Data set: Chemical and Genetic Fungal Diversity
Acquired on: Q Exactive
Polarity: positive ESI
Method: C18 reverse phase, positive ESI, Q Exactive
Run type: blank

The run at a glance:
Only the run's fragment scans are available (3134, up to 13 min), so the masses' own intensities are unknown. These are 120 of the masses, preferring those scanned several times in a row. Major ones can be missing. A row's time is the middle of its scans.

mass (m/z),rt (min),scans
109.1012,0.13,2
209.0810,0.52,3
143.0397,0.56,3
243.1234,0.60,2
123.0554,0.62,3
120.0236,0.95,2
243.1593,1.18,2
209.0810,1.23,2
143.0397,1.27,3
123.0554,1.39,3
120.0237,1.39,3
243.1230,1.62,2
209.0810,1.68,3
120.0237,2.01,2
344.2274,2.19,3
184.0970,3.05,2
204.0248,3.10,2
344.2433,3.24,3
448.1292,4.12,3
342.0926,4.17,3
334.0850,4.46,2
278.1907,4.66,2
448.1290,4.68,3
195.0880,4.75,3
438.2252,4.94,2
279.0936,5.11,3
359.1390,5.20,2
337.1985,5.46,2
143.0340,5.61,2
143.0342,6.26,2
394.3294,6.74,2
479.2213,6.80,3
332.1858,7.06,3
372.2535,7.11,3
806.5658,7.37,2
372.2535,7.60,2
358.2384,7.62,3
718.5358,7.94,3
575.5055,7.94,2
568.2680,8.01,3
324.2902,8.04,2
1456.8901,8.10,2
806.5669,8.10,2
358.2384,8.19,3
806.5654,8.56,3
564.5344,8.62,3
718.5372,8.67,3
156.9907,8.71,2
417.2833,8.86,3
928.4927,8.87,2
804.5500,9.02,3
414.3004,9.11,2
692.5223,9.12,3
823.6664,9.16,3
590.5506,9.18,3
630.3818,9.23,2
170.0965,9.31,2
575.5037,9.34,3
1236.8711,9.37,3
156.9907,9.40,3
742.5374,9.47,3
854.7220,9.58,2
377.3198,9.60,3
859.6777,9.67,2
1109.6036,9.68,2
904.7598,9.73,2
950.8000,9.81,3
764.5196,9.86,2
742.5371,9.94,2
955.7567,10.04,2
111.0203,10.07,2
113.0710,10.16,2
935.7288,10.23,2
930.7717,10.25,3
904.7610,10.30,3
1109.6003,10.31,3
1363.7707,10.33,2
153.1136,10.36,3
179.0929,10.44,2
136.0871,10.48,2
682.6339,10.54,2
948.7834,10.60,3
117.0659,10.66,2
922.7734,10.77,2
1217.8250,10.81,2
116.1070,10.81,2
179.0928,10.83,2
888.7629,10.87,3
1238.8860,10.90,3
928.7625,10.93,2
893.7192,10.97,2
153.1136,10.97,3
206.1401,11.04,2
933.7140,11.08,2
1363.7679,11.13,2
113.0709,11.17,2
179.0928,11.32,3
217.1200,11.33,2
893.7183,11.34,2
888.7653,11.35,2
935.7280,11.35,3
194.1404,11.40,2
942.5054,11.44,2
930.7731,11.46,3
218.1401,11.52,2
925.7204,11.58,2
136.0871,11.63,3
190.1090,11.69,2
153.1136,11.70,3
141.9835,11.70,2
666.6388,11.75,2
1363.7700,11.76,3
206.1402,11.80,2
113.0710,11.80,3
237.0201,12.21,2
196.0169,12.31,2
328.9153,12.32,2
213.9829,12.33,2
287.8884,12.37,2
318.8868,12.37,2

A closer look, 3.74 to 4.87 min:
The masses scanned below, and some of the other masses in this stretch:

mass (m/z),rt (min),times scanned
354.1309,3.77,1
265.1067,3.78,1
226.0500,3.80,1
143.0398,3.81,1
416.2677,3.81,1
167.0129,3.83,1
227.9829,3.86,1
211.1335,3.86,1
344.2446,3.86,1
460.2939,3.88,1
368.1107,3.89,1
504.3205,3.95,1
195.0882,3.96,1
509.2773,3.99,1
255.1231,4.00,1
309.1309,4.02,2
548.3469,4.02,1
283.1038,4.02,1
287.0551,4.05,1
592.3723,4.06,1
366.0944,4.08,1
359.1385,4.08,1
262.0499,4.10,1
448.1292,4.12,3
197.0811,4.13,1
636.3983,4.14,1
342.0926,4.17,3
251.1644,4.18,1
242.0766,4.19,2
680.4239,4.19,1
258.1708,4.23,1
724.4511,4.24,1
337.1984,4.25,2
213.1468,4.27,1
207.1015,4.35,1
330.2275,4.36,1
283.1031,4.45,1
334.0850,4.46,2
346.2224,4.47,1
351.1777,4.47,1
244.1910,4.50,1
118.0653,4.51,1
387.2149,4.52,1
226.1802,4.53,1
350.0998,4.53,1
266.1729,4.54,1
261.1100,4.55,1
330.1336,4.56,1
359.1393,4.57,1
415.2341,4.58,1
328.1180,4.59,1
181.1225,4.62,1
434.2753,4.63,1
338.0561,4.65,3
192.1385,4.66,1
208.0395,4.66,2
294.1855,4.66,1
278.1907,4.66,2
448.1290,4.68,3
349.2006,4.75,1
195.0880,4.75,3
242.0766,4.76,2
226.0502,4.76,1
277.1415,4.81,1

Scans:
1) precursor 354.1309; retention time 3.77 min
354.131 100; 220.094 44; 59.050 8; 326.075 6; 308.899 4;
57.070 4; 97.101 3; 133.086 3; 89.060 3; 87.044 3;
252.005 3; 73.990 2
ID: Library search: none. Formula candidates: C13H25NO8P+, score 0.48; C18H21NNaO5+, score 0.24. Fragments with one fitting formula: 133.086 C6H13O3+, 97.101 C7H13+, 89.060 C4H9O2+, 87.044 C4H7O2+, 59.050 C3H7O+, 57.070 C4H9+.

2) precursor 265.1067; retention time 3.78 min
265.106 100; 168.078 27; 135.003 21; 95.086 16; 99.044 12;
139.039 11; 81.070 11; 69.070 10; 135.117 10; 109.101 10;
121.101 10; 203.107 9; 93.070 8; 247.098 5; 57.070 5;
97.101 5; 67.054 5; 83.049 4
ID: Ion C14H17O5+, likely [M+H]+ of C14H16O5; structure open. This scan alone may not settle the call. Estimated probability 0.89.
Structure candidates for C14H16O5 [M+H]+, most likely first: COc1cc(C(C)C2OC(=O)C=C2C)oc(=O)c1C: 26% | Infectopyrone, COc1cc(C(C)=CC(C)=CC(=O)O)oc(=O)c1C: 4% | other: 70%
Peak formulas, by exact mass: 57.070 = C4H9+ | 67.054 = C5H7+ | 69.070 = C5H9+ | 81.070 = C6H9+ | 83.049 = C5H7O+ | 93.070 = C7H9+ | 95.086 = C7H11+ | 97.101 = C7H13+ | 99.044 = C5H7O2+ | 109.101 = C8H13+ | 121.101 = C9H13+ | 135.117 = C10H15+ | 139.039 = C7H7O3+ | 168.078 = C9H12O3+• | 203.107 = C13H15O2+ loss of CH2O3 | 265.106 = precursor

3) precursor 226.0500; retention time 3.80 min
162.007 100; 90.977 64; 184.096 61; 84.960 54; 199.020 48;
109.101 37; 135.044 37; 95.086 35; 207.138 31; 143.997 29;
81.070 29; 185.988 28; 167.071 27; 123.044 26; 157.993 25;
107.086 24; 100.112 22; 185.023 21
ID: Best ion formula, uncertain: C13H8NO3+. Another ion of the same compound would help confirm this. Some main peaks are unassigned, so the spectrum may be mixed.

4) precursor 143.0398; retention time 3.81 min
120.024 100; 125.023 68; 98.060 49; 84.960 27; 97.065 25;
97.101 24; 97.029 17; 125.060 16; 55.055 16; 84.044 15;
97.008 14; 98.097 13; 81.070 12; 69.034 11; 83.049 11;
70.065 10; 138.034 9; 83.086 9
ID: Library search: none. Formula: undetermined. Fragments with one fitting formula: 98.060 C5H8NO+, 97.065 C6H9O+, 84.044 C4H6NO+, 83.049 C5H7O+, 81.070 C6H9+, 70.065 C4H8N+, 69.034 C4H5O+.

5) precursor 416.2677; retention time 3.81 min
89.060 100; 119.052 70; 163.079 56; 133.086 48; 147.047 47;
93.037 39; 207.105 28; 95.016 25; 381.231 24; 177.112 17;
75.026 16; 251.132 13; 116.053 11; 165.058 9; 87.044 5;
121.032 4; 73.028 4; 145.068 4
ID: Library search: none. Formula: undetermined. Neutral losses: H2O + NH3 to 381.231. Fragments with one fitting formula: 133.086 C6H13O3+, 89.060 C4H9O2+, 87.044 C4H7O2+. Often a marker: 133.086 (polyethylene glycol unit), 89.060 (polyethylene glycol unit); isomers are possible.

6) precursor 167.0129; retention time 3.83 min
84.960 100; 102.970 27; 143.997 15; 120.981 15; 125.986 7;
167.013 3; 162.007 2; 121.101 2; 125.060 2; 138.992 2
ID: Likely inorganic or metal-containing ion. Estimated probability 0.80.

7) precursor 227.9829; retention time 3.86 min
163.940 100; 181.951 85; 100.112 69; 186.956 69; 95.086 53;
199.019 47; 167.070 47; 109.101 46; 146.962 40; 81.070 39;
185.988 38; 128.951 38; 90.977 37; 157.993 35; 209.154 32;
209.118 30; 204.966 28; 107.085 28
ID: Probably not a sample metabolite as such: iron adduct ion, FeC6H8N2O4+. Estimated probability 0.87.

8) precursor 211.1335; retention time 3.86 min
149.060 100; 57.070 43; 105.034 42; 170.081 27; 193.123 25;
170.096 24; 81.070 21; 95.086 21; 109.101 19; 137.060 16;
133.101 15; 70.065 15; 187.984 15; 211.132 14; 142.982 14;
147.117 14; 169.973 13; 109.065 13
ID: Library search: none. Formula: undetermined. Neutral losses: H2O to 193.123, CH2O2 + H2O to 147.117. Fragments with one fitting formula: 147.117 C11H15+, 137.060 C8H9O2+, 133.101 C10H13+, 109.101 C8H13+, 109.065 C7H9O+, 95.086 C7H11+, 81.070 C6H9+, 57.070 C4H9+.

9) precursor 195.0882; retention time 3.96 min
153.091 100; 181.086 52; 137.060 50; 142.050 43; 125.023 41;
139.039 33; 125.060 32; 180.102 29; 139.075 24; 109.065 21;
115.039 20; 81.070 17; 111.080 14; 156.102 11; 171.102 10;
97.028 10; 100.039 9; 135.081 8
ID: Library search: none. Formula: undetermined. Fragments with one fitting formula: 156.102 C8H14NO2+, 142.050 C6H8NO3+, 139.039 C7H7O3+, 135.081 C9H11O+, 125.060 C7H9O2+, 125.023 C6H5O3+, 100.039 C4H6NO2+.

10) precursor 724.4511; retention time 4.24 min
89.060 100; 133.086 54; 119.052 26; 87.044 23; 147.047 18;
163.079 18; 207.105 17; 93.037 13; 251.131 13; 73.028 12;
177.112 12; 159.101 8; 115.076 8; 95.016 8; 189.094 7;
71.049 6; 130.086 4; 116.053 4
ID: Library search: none. Formula: undetermined. Fragments with one fitting formula: 159.101 C8H15O3+, 133.086 C6H13O3+, 115.076 C6H11O2+, 89.060 C4H9O2+, 87.044 C4H7O2+, 73.028 C3H5O2+, 71.049 C4H7O+. Often a marker: 133.086 (polyethylene glycol unit), 89.060 (polyethylene glycol unit); isomers are possible.

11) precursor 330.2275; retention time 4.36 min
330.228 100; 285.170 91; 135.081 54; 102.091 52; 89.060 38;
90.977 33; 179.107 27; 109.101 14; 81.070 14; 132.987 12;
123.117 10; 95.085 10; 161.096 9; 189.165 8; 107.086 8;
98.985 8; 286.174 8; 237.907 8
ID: Best ion formula, uncertain: C17H32NO5+. Estimated probability 0.79.
Peak formulas, by exact mass: 81.070 = C6H9+ | 95.085 = C7H11+ | 102.091 = C5H12NO+ | 107.086 = C8H11+ | 109.101 = C8H13+ | 123.117 = C9H15+ | 135.081 = C9H11O+ | 161.096 = C11H13O+ | 179.107 = C11H15O2+ | 189.165 = C14H21+ | 285.170 = C15H25O5+ loss of C2H7N | 330.228 = precursor

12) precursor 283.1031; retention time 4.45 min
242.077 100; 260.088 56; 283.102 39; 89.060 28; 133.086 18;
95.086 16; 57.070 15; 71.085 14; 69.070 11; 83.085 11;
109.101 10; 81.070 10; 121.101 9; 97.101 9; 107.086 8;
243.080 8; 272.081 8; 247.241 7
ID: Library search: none. Formula: undetermined. Fragments with one fitting formula: 133.086 C6H13O3+, 89.060 C4H9O2+, 83.085 C6H11+, 81.070 C6H9+, 71.085 C5H11+, 69.070 C5H9+, 57.070 C4H9+. Often a marker: 133.086 (polyethylene glycol unit), 89.060 (polyethylene glycol unit); isomers are possible.

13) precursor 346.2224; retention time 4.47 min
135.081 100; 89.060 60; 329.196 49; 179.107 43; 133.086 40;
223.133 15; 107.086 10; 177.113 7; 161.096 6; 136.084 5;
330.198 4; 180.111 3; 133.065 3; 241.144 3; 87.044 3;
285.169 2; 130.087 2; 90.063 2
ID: [M+NH4]+ of C17H28O6; a weak lead is Cc1ccc(OCCOCCOCCOCCOCCO)cc1 or something close to it. Estimated probability 0.51.
Structure candidates for C17H28O6 [M+NH4]+, most likely first: Cc1ccc(OCCOCCOCCOCCOCCO)cc1: 33% | Cc1cccc(OCCOCCOCCOCCOCCO)c1 (in silico): 4% | Cc1ccccc1OCCOCCOCCOCCOCCO (in silico): 3% | other: 60%
Peak formulas, by exact mass: 89.060 = C4H9O2+ | 107.086 = C8H11+ | 133.086 = C6H13O3+ | 135.081 = C9H11O+ | 161.096 = C11H13O+ | 177.113 = C8H17O4+ | 179.107 = C11H15O2+ | 329.196 = C17H29O6+ loss of NH3

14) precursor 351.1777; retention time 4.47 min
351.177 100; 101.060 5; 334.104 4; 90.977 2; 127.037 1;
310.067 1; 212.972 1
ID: Appears at about the same time as scan 13, and the two masses fit one molecule, C17H28O6, as [M+NH4]+ there and [M+Na]+ here. That would make the ion C17H28NaO6+.

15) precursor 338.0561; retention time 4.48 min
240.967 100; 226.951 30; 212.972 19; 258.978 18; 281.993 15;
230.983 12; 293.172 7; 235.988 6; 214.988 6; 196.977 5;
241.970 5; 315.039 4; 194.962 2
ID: Likely inorganic or metal-containing ion. Estimated probability 0.80.

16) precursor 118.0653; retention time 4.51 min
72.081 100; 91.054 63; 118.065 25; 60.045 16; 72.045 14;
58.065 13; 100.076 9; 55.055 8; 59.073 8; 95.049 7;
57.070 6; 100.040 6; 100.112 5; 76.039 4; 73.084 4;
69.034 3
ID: Best ion formula, uncertain: C8H8N+.

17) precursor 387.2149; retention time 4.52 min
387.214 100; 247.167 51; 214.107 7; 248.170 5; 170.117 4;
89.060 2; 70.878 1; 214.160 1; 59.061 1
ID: Ion C21H32NaO5+, likely [M+Na]+ of C21H32O5; structure open. This scan alone may not settle the call. Estimated probability 0.86.
Structure candidates for C21H32O5 [M+Na]+, most likely first: Talarolutin B, CC1CC(=O)C2=C(O1)OC1(C)CCC3C(C)(C)C(O)CC(O)C3(C)C1C2: 17% | Tricycloalternarene E, CC(CO)CCCC(C)C1=CCC2(C)OC3=C(CC12O)C(=O)C(O)CC3: 4% | Tricycloalternarene 6b, CC(CCC(O)C(C)(C)O)C1=CCC2(C)OC3=C(CC12)C(=O)C(O)CC3: 3% | Tricycloalternarene 6a, CC(CCC(O)C(C)(C)O)C1=CCC2(C)OC3=C(CC12)C(=O)CCC3O: 3% | other: 73%
Peak formulas, by exact mass: 247.167 = C14H24NaO2+ | 387.214 = precursor

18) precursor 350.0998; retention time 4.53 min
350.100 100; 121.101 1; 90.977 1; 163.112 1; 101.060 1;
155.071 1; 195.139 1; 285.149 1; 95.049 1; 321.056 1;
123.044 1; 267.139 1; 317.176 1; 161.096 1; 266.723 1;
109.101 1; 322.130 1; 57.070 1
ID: The ion is C18H17NNaO5+. Another ion of the same compound would help confirm this.

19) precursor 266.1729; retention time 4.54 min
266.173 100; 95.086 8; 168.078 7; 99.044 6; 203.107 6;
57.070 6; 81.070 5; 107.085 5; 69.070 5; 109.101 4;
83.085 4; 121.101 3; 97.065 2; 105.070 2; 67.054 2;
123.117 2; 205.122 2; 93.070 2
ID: The ion is C13H25NNaO3+. Another ion of the same compound would help confirm this. Estimated probability 0.96.
Peak formulas, by exact mass: 57.070 = C4H9+ | 67.054 = C5H7+ | 69.070 = C5H9+ | 81.070 = C6H9+ | 83.085 = C6H11+ | 93.070 = C7H9+ | 95.086 = C7H11+ | 97.065 = C6H9O+ | 99.044 = C5H7O2+ | 105.070 = C8H9+ | 107.085 = C8H11+ | 109.101 = C8H13+ | 121.101 = C9H13+ | 123.117 = C9H15+ | 266.173 = precursor

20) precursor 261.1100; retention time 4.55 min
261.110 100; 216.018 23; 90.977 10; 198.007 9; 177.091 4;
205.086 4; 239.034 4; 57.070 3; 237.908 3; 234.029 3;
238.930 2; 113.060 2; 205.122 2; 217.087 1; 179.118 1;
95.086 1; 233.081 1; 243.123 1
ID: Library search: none. Formula: undetermined. Fragments with one fitting formula: 113.060 C6H9O2+, 57.070 C4H9+.

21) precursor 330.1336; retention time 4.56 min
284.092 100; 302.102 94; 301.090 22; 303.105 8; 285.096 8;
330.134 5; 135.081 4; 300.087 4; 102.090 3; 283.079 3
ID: Ion C18H20NO5+, likely [M+H]+ of C18H19NO5; structure open. Estimated probability 0.97.
Peak formulas, by exact mass: 284.092 = C16H14NO4+ loss of C2H6O | 302.102 = C16H16NO5+ loss of C2H4 | 330.134 = precursor

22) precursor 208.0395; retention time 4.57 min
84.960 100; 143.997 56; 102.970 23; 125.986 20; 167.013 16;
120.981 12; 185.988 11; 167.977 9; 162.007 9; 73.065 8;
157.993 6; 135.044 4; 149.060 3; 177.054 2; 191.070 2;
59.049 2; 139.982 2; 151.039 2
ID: Probably not a sample metabolite as such: calcium adduct ion, CaC7H10N3O2+. Estimated probability 0.63.

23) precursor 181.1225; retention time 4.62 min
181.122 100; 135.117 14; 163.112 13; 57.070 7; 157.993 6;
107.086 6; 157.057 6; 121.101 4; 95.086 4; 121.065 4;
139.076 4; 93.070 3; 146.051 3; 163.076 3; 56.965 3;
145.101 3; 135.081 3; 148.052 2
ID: [M+H]+ of C11H16O2; best candidate, uncertain: Dihydroactinidiolide, CC1(C)CCCC2(C)OC(=O)C=C12. Estimated probability 0.58.
Structure candidates for C11H16O2 [M+H]+, most likely first: Dihydroactinidiolide, CC1(C)CCCC2(C)OC(=O)C=C12: 58% | 5-(but-3-en-1-yl)-3-propylfuran-2(5H)-one, C=CCCC1C=C(CCC)C(=O)O1: 11% | 7E,10-undecadien-4-olide, C=CCC=CCCC1CCC(=O)O1: 8% | other: 23%
Peak formulas, by exact mass: 57.070 = C4H9+ | 93.070 = C7H9+ loss of C4H8O2 | 95.086 = C7H11+ loss of C4H6O2 | 107.086 = C8H11+ loss of C3H6O2 | 121.065 = C8H9O+ loss of C3H8O | 121.101 = C9H13+ loss of C2H4O2 | 135.081 = C9H11O+ loss of C2H6O | 135.117 = C10H15+ loss of CH2O2 | 139.076 = C8H11O2+ loss of C3H6 | 145.101 = C11H13+ loss of 2 H2O | 163.112 = C11H15O+ loss of H2O | 181.122 = precursor

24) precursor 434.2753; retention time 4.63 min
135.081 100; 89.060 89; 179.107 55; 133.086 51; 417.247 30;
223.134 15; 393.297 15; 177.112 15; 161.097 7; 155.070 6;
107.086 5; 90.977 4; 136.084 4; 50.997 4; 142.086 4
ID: Ion C21H40NO8+, likely [M+NH4]+ of C21H36O8; structure open. Estimated probability 0.93.
Peak formulas, by exact mass: 89.060 = C4H9O2+ | 107.086 = C8H11+ | 133.086 = C6H13O3+ | 135.081 = C9H11O+ | 155.070 = C8H11O3+ | 161.097 = C11H13O+ | 177.112 = C8H17O4+ | 179.107 = C11H15O2+ | 223.134 = C13H19O3+ | 417.247 = C21H37O8+ loss of NH3

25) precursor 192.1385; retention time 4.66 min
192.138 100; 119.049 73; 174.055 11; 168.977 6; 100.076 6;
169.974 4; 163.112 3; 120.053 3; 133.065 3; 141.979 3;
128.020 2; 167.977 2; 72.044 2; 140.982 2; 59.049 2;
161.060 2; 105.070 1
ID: The ion is C12H18NO+. Estimated probability 1.00.
Peak formulas, by exact mass: 100.076 = C5H10NO+ loss of C7H8 | 119.049 = C8H7O+ loss of C4H11N | 163.112 = C11H15O+ loss of CH3N | 192.138 = precursor

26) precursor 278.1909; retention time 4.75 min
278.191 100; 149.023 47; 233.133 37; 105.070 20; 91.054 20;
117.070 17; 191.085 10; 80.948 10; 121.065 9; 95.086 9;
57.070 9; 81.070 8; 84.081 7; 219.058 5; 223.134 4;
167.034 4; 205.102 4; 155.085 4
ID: The ion is C20H24N+. Estimated probability 1.00. Likely class: Dibenzocycloheptenes.
Peak formulas, by exact mass: 57.070 = C4H9+ | 81.070 = C6H9+ | 84.081 = C5H10N+ | 91.054 = C7H7+ | 95.086 = C7H11+ | 105.070 = C8H9+ | 117.070 = C9H9+ | 155.085 = C12H11+ | 191.085 = C15H11+ loss of C5H13N | 205.102 = C16H13+ loss of C4H11N | 233.133 = C18H17+ loss of C2H7N | 278.191 = precursor

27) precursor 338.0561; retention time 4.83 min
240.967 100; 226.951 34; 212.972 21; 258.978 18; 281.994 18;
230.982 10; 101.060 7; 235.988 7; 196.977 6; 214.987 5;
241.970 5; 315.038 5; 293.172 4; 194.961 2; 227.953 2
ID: Likely inorganic or metal-containing ion. Estimated probability 0.80.

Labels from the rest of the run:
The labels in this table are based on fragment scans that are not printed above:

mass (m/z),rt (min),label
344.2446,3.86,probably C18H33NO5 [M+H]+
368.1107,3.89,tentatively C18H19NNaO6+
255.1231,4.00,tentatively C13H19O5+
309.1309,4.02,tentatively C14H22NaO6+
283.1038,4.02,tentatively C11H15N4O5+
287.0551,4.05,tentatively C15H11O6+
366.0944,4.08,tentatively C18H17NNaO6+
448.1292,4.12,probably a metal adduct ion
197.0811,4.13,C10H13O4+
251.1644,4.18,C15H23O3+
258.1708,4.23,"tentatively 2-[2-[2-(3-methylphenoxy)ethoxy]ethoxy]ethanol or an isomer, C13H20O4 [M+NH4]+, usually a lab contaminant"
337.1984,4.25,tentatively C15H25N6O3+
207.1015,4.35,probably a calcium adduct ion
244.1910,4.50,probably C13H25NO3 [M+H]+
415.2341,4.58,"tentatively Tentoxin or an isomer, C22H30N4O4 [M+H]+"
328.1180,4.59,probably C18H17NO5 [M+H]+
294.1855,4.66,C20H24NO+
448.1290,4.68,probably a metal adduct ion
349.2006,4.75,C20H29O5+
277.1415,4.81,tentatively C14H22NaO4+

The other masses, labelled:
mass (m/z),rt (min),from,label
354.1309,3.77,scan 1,unassigned
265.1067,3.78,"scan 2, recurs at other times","probably C14H16O5 [M+H]+ (perhaps background, or a peak's tail)"
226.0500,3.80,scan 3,tentatively C13H8NO3+ (the spectrum may be mixed)
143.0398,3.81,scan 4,unassigned
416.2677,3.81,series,"likely an ethoxylated polymer, one of a series with steps of C2H4O"
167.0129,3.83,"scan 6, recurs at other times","probably an inorganic or metal-containing ion (perhaps background, or a peak's tail)"
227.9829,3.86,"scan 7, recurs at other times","probably an iron adduct ion (perhaps background, or a peak's tail)"
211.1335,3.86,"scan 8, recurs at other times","unassigned (perhaps background, or a peak's tail)"
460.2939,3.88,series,"likely an ethoxylated polymer, one of a series with steps of C2H4O"
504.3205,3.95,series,"likely an ethoxylated polymer, one of a series with steps of C2H4O"
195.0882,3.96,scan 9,unassigned
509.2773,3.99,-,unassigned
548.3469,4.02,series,"likely an ethoxylated polymer, one of a series with steps of C2H4O"
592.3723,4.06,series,"likely an ethoxylated polymer, one of a series with steps of C2H4O"
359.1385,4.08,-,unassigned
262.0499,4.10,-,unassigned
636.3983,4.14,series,"likely an ethoxylated polymer, one of a series with steps of C2H4O"
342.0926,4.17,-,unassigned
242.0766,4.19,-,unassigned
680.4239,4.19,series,"likely an ethoxylated polymer, one of a series with steps of C2H4O"
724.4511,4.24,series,"likely an ethoxylated polymer, one of a series with steps of C2H4O"
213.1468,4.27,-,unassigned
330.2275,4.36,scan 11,tentatively C17H32NO5+
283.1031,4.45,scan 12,unassigned
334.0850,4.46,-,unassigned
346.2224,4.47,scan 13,"tentatively Cc1ccc(OCCOCCOCCOCCOCCO)cc1 or an isomer, C17H28O6 [M+NH4]+, usually a lab contaminant"
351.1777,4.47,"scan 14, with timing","probably [M+Na]+ of the molecule that gives 346.2224 (tentatively Cc1ccc(OCCOCCOCCOCCOCCO)cc1 or an isomer), usually a lab contaminant"
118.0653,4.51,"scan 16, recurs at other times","tentatively C8H8N+ (perhaps background, or a peak's tail)"
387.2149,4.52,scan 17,probably C21H32O5 [M+Na]+
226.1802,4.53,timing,probably [M+H-H2O]+ of the molecule that gives 244.1910 (C13H25NO3)
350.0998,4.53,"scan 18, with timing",probably [M+Na]+ of the molecule that gives 328.1180 (C18H17NO5)
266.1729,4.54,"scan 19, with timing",probably [M+Na]+ of the molecule that gives 244.1910 (C13H25NO3)
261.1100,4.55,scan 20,unassigned
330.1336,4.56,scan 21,probably C18H19NO5 [M+H]+
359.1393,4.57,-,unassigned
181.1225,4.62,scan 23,"tentatively Dihydroactinidiolide, C11H16O2 [M+H]+"
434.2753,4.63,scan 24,probably C21H36O8 [M+NH4]+
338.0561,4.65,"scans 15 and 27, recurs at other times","probably an inorganic or metal-containing ion (perhaps background, or a peak's tail)"
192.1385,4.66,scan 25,C12H18NO+
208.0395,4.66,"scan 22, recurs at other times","probably a calcium adduct ion (perhaps background, or a peak's tail)"
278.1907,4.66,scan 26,C20H24N+
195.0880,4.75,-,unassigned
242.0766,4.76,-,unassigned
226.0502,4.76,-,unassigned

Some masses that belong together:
- At 4.47 min, 2 masses probably come from one molecule, tentatively Cc1ccc(OCCOCCOCCOCCOCCO)cc1 or an isomer (C17H28O6), usually a lab contaminant: 346.2224 [M+NH4]+ and 351.1777 [M+Na]+.
- At 4.50 min, 3 masses probably come from one molecule, C13H25NO3: 244.1910 [M+H]+, 266.1729 [M+Na]+ and 226.1802 [M+H-H2O]+.
- At 4.59 min, 2 masses probably come from one molecule, C18H17NO5: 328.1180 [M+H]+ and 350.0998 [M+Na]+.